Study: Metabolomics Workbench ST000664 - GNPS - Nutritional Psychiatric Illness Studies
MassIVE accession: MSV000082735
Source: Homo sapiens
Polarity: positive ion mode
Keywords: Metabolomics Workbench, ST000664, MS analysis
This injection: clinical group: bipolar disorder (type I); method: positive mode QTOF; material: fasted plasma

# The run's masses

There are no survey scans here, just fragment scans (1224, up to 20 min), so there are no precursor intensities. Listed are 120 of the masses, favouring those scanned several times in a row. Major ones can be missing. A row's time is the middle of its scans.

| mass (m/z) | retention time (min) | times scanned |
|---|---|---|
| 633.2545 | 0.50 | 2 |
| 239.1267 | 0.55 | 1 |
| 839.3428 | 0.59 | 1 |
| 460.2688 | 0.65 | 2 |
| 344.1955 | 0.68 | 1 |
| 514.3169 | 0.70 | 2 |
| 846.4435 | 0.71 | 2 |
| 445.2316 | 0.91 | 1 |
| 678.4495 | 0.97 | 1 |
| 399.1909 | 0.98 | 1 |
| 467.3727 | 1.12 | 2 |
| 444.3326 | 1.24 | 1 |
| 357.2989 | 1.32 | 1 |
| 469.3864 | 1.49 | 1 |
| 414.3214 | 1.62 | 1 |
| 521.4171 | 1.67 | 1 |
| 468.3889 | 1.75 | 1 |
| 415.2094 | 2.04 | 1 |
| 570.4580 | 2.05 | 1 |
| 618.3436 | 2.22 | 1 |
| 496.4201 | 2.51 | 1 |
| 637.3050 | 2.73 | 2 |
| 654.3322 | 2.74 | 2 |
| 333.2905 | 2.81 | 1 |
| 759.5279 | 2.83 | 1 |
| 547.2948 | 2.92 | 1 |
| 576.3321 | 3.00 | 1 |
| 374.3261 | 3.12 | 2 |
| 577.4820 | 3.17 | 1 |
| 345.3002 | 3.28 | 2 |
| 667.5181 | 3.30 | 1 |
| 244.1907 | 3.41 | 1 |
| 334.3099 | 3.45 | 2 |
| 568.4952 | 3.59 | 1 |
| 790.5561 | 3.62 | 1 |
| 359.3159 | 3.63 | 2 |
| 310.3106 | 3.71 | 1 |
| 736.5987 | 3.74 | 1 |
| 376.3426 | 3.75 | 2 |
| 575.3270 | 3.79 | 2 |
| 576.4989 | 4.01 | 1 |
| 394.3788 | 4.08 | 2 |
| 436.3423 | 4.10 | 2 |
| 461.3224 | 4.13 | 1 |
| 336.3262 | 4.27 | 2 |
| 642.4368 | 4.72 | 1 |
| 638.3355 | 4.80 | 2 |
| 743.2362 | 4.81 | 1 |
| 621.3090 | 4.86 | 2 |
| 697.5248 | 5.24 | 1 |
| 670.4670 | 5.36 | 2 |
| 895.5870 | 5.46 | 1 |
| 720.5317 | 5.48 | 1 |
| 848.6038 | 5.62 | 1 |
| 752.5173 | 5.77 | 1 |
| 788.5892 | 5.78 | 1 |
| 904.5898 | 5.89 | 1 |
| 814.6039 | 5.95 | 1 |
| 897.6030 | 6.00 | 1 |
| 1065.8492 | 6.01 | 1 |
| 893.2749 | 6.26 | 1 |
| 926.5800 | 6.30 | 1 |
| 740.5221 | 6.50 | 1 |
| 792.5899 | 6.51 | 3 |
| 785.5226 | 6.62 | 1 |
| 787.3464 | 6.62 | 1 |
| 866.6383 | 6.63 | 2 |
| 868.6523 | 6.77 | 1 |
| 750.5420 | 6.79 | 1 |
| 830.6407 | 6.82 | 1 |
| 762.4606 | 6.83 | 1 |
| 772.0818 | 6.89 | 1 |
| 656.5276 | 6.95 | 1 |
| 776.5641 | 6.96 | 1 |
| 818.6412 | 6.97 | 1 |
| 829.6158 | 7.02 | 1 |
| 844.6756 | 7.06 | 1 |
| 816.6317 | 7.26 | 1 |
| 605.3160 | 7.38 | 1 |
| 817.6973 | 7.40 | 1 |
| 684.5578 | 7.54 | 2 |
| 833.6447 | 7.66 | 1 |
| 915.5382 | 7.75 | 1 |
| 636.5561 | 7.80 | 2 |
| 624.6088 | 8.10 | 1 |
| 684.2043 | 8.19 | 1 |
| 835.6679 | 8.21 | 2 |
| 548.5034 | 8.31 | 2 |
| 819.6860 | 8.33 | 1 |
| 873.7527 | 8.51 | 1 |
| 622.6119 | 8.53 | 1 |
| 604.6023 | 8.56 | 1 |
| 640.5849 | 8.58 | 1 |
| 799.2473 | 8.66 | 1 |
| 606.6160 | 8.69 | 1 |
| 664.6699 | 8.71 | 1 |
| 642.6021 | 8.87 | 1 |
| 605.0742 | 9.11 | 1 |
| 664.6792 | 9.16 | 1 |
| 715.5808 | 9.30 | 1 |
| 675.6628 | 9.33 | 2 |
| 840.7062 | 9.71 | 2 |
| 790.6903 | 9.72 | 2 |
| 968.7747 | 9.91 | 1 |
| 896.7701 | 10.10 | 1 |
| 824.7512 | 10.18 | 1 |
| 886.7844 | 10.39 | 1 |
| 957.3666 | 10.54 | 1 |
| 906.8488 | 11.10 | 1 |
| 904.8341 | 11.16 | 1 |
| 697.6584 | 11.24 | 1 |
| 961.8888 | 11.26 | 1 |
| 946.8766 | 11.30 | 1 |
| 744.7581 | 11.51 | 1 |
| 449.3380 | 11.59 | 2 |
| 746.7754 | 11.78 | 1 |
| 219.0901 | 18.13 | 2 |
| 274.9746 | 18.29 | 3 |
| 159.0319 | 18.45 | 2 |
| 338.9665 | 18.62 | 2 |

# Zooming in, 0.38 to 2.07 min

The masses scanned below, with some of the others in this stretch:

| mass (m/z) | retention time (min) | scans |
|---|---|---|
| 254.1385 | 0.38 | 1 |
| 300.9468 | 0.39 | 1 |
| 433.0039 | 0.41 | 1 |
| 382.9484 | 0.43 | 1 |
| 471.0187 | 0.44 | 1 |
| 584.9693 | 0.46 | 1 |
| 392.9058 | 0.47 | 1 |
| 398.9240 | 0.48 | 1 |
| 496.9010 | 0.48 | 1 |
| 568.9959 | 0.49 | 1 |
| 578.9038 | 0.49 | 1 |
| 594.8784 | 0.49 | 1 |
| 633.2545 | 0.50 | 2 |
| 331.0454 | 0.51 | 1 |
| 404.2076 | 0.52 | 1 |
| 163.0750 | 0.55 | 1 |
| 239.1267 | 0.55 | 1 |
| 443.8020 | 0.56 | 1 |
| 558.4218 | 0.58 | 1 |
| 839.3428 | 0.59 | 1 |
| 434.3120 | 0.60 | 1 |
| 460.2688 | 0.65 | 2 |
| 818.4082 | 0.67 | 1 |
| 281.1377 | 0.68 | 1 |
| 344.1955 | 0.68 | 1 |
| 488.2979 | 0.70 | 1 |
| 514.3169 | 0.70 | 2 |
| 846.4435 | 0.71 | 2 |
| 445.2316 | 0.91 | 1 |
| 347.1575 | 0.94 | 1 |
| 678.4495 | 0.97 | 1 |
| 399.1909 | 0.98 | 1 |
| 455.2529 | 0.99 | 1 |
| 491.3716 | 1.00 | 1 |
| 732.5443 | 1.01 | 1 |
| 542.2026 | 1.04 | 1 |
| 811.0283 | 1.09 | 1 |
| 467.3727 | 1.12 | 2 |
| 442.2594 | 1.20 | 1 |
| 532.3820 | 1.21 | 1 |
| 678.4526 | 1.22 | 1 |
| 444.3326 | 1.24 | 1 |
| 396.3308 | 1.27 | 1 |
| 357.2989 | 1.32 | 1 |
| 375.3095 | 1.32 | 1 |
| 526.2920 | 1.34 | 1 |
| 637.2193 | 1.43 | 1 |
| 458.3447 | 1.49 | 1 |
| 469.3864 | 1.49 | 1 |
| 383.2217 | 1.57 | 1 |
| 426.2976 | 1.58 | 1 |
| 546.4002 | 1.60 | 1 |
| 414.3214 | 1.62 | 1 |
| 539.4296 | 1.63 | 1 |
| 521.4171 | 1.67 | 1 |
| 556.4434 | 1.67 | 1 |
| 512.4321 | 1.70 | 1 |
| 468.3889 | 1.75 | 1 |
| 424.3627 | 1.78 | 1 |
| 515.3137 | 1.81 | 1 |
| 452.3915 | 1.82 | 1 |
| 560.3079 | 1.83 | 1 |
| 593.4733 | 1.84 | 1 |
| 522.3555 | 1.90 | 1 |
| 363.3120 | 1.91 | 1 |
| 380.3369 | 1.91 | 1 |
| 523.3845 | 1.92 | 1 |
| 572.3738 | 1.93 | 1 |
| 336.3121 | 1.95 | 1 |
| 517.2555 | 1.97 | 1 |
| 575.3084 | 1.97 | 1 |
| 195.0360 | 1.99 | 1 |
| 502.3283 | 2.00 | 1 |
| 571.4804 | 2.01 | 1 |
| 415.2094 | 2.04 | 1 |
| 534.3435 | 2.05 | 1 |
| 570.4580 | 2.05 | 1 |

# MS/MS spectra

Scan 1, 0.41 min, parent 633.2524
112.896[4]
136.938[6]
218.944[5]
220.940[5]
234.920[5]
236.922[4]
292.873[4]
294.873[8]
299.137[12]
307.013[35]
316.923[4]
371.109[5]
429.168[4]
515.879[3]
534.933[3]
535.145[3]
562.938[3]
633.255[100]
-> Likely formula C33H36N4O9 ([M+H]+, ion C33H37N4O9+). This scan alone may not settle the call. Confidence 0.85.

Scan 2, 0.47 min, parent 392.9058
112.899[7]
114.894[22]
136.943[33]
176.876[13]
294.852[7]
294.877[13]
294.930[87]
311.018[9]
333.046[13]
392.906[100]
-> Likely inorganic or metal-containing ion. Confidence 0.80.

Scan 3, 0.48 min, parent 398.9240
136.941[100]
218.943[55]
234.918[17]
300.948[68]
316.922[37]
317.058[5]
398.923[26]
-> Likely inorganic or metal-containing ion. Confidence 0.80.

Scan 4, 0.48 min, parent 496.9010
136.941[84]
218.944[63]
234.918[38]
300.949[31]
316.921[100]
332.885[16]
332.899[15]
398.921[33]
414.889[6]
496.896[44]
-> Likely inorganic or metal-containing ion. Confidence 0.80.

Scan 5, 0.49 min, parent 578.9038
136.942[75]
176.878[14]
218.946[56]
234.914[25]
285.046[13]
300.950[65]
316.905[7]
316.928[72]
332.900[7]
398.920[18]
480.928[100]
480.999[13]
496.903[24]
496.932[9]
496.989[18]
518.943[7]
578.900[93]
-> Likely inorganic or metal-containing ion. Confidence 0.80.

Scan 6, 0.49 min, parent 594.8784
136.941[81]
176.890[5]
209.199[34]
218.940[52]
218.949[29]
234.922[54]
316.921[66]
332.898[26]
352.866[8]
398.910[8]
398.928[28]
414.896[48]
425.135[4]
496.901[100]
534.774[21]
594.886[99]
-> Likely inorganic or metal-containing ion. Confidence 0.80.

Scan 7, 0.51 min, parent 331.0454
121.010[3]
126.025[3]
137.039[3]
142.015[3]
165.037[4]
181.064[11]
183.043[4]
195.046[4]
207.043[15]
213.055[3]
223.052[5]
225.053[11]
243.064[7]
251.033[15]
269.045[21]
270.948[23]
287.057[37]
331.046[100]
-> Ion formula probably C16H11O8+. This scan alone may not settle the call. Confidence 0.78.
Ranked candidates for C16H10O8 [M+H]+:
2-(2,6-dicarboxyphenyl)benzene-1,3-dicarboxylic acid, O=C(O)c1cccc(C(=O)O)c1-c1c(C(=O)O)cccc1C(=O)O (0.11)
something else (0.89)

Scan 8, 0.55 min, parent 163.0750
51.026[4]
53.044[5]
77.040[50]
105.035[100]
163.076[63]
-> Ion formula C10H11O2+; adduct and structure open. May be an in-source fragment. Confidence 1.00.

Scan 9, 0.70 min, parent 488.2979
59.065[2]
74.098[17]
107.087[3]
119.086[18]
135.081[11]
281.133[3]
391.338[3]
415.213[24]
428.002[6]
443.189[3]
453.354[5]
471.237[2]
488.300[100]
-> Fragments with one fitting formula: 135.081 C9H11O+, 119.086 C9H11+, 107.087 C8H11+.

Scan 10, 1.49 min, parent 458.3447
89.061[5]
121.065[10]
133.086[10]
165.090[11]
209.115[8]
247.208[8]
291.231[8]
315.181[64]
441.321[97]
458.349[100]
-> Candidate ion formulas, none certain: C25H48NO6+ 0.44. Mass differences fit NH3 to 441.321.

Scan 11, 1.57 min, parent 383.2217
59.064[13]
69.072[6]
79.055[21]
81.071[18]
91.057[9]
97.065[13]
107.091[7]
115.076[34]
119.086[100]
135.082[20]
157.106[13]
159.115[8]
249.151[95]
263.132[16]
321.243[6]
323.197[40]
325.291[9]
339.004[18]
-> Fragments with one fitting formula: 135.082 C9H11O+, 119.086 C9H11+, 115.076 C6H11O2+, 81.071 C6H9+, 79.055 C6H7+.

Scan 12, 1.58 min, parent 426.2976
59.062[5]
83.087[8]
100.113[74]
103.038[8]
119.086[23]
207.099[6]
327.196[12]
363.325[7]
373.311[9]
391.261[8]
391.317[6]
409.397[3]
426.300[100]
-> Ion formula probably C27H40NO3+. Confidence 0.85.

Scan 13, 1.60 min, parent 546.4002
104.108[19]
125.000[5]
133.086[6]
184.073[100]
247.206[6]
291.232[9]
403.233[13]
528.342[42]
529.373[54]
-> Mass differences fit NH3 to 529.373. Fragments with one fitting formula: 104.108 C5H14NO+. Possible markers: 104.108 (choline).

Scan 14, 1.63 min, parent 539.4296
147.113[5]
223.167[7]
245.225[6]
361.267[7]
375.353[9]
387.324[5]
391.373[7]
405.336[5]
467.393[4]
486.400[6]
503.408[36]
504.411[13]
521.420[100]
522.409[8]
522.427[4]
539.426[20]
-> Ion formula probably C32H59O6+. This scan alone may not settle the call. Confidence 0.75.

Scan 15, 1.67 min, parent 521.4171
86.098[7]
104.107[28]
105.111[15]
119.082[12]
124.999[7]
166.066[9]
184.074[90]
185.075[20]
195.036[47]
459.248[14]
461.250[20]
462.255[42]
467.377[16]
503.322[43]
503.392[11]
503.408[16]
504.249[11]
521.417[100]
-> Mass differences fit H2O to 503.408. Fragments with one fitting formula: 104.107 C5H14NO+, 86.098 C5H12N+. Possible markers: 104.107 (choline).

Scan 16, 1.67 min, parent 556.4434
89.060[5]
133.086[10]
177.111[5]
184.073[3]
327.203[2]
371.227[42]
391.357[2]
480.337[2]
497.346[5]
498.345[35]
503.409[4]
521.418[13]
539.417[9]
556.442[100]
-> [M+NH4]+ of C28H58O9; a weak lead is Octaethylene glycol monododecyl ether, CCCCCCCCCCCCOCCOCCOCCOCCOCCOCCOCCOCCO or something close to it. Confidence 0.60.

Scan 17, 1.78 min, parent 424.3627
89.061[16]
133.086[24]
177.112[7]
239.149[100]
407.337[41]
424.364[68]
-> [M+NH4]+ of C22H46O6; probably Laureth-5, CCCCCCCCCCCCOCCOCCOCCOCCOCCO or a near isomer. Confidence 0.78.

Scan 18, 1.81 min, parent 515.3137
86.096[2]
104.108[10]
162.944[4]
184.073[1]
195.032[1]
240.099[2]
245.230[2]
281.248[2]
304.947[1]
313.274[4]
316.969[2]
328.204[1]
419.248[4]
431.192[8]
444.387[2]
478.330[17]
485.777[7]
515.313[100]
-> Fragments with one fitting formula: 104.108 C5H14NO+, 86.096 C5H12N+. Possible markers: 104.108 (choline).

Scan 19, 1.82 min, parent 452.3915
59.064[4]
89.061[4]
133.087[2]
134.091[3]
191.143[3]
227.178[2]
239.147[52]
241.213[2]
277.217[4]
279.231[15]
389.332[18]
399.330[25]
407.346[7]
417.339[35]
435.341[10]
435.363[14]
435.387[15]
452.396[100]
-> Ion formula probably C24H54NO6+. This scan alone may not settle the call.

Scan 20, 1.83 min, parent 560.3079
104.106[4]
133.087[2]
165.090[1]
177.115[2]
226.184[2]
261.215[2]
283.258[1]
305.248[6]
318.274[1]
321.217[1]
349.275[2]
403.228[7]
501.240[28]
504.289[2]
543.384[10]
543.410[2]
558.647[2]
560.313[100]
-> A weak lead: LPC 18:1, C26H52NO7P, [M+K]+. This scan alone may not settle the call. Confidence 0.64.

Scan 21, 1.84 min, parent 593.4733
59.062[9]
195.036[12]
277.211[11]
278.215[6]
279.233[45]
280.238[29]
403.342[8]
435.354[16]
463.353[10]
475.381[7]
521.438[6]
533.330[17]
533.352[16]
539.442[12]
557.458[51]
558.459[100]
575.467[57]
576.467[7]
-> Ion formula probably C36H65O6+. This scan alone may not settle the call.

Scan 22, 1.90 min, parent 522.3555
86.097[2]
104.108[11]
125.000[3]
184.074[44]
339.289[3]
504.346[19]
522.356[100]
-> Comes out with scan 20, and together they fit one molecule, C26H52NO7P, as [M+K]+ there and [M+H]+ here. LPC 18:1, C26H52NO7P, [M+H]+; lysophosphatidylcholine by its class-specific fragments.

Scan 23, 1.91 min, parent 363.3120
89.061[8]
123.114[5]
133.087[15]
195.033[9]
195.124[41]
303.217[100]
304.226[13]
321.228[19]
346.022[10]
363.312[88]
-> Likely formula C20H42O5 ([M+H]+, ion C20H43O5+).

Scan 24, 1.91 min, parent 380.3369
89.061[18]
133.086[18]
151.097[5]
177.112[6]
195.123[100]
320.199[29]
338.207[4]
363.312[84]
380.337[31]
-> Appears at about the same time as scan 23, and the two masses fit one molecule, C20H42O5, as [M+H]+ there and [M+NH4]+ here. [M+NH4]+ of C20H42O5; probably 3,6,9,12-Tetraoxatetracosan-1-ol, CCCCCCCCCCCCOCCOCCOCCOCCO or a near isomer. Confidence 0.78.

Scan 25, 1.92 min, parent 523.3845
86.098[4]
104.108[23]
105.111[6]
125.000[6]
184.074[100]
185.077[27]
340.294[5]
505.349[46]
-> A weak lead: LPC O-18:2, C26H52NO6P, [M+NH4]+. Confidence 0.53.

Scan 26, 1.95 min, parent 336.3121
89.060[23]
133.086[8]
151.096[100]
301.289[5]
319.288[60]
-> [M+NH4]+ of C18H38O4; probably Triethylene Glycol Monododecyl Ether, CCCCCCCCCCCCOCCOCCOCCO or a near isomer. Confidence 0.79. Likely class: Organooxygen compounds.

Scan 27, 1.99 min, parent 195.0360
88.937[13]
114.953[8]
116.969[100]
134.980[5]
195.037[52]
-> Likely inorganic or metal-containing ion. Confidence 0.80.

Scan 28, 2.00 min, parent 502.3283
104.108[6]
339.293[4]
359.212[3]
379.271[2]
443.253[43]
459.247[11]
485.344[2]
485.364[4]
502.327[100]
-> Candidate ion formulas, none certain: C28H44N3O5+ 0.17.

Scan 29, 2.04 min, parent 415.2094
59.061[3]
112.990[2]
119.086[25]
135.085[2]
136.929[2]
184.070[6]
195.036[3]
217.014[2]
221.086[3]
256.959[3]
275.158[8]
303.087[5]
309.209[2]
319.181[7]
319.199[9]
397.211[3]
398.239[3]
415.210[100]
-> Ion formula probably C22H32NaO6+.

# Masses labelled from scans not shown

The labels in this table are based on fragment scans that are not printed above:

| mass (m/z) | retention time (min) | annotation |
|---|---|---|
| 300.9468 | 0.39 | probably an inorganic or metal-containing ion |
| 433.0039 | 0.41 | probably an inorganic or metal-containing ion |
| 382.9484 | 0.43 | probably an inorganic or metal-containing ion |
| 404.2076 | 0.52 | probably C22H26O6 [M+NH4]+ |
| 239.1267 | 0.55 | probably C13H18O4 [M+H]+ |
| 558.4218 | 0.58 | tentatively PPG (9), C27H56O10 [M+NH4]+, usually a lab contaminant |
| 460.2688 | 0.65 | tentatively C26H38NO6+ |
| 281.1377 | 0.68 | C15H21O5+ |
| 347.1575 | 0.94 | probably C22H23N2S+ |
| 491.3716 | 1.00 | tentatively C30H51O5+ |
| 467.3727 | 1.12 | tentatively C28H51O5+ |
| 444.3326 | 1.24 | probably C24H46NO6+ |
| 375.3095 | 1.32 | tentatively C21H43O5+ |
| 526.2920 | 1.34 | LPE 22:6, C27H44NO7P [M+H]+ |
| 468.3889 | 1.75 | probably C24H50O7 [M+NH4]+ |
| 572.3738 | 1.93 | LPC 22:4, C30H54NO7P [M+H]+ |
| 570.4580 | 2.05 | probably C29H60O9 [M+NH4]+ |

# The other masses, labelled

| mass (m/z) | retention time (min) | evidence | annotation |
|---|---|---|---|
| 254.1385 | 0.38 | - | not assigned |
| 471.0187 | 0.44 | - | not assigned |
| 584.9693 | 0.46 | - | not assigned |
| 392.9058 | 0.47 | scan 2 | probably an inorganic or metal-containing ion |
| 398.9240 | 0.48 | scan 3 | probably an inorganic or metal-containing ion |
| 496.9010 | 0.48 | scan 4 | probably an inorganic or metal-containing ion |
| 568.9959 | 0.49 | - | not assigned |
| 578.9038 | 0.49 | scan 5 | probably an inorganic or metal-containing ion |
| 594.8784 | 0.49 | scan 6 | probably an inorganic or metal-containing ion |
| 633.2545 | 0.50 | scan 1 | probably C33H36N4O9 [M+H]+ |
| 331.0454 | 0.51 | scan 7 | tentatively C16H11O8+ |
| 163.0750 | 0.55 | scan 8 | C10H11O2+ |
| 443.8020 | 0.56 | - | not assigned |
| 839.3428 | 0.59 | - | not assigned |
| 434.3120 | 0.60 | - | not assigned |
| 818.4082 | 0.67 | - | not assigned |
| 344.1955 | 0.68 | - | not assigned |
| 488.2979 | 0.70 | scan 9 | not assigned |
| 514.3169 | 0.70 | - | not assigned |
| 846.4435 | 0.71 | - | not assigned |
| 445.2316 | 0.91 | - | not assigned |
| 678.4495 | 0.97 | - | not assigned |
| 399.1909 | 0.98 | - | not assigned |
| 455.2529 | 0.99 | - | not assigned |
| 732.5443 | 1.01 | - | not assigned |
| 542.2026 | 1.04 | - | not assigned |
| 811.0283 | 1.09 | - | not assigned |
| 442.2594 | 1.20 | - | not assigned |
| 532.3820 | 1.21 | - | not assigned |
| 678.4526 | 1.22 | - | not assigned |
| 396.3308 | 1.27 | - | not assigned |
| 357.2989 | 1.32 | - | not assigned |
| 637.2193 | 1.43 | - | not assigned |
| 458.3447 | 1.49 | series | probably an ethoxylated polymer, in a series 44.026 Da apart in neutral mass |
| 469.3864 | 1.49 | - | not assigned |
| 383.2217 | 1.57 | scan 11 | not assigned |
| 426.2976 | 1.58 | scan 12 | tentatively C27H40NO3+ |
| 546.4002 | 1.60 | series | probably an ethoxylated polymer, in a series 44.026 Da apart in neutral mass |
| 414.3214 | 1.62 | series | probably an ethoxylated polymer, in a series 44.026 Da apart in neutral mass |
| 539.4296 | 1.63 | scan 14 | tentatively C32H59O6+ |
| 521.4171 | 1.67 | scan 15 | not assigned |
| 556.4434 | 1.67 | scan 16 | tentatively Octaethylene glycol monododecyl ether or an isomer, C28H58O9 [M+NH4]+, usually a lab contaminant |
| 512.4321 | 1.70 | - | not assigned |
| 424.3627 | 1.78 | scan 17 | likely Laureth-5 or an isomer, C22H46O6 [M+NH4]+, usually a lab contaminant |
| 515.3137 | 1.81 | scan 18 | not assigned |
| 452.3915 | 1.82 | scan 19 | tentatively C24H54NO6+, in a PEG-type series, so probably a contaminant |
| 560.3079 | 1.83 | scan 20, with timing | probably [M+K]+ of the molecule that gives 522.3555 (LPC 18:1) |
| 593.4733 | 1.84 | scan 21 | tentatively C36H65O6+ |
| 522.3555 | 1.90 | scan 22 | LPC 18:1, C26H52NO7P [M+H]+ |
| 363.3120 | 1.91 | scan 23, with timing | probably [M+H]+ of the molecule that gives 380.3369 (likely 3,6,9,12-Tetraoxatetracosan-1-ol or an isomer), usually a lab contaminant |
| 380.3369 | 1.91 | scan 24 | likely 3,6,9,12-Tetraoxatetracosan-1-ol or an isomer, C20H42O5 [M+NH4]+, usually a lab contaminant |
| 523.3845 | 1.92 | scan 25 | tentatively LPC O-18:2, C26H52NO6P [M+NH4]+ |
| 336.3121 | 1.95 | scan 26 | likely Triethylene Glycol Monododecyl Ether or an isomer, C18H38O4 [M+NH4]+, usually a lab contaminant |
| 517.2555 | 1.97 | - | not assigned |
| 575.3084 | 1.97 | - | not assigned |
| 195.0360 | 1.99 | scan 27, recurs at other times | probably an inorganic or metal-containing ion (perhaps background, or a peak's tail) |
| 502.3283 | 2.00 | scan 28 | not assigned |
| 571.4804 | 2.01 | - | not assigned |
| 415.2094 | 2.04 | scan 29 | tentatively C22H32NaO6+ |
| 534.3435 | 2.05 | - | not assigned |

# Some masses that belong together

- At 1.90 min, 2 masses probably come from one molecule, LPC 18:1 (C26H52NO7P): 522.3555 [M+H]+ and 560.3079 [M+K]+.
- At 1.91 min, 2 masses probably come from one molecule, likely 3,6,9,12-Tetraoxatetracosan-1-ol or an isomer (C20H42O5), usually a lab contaminant: 380.3369 [M+NH4]+ and 363.3120 [M+H]+.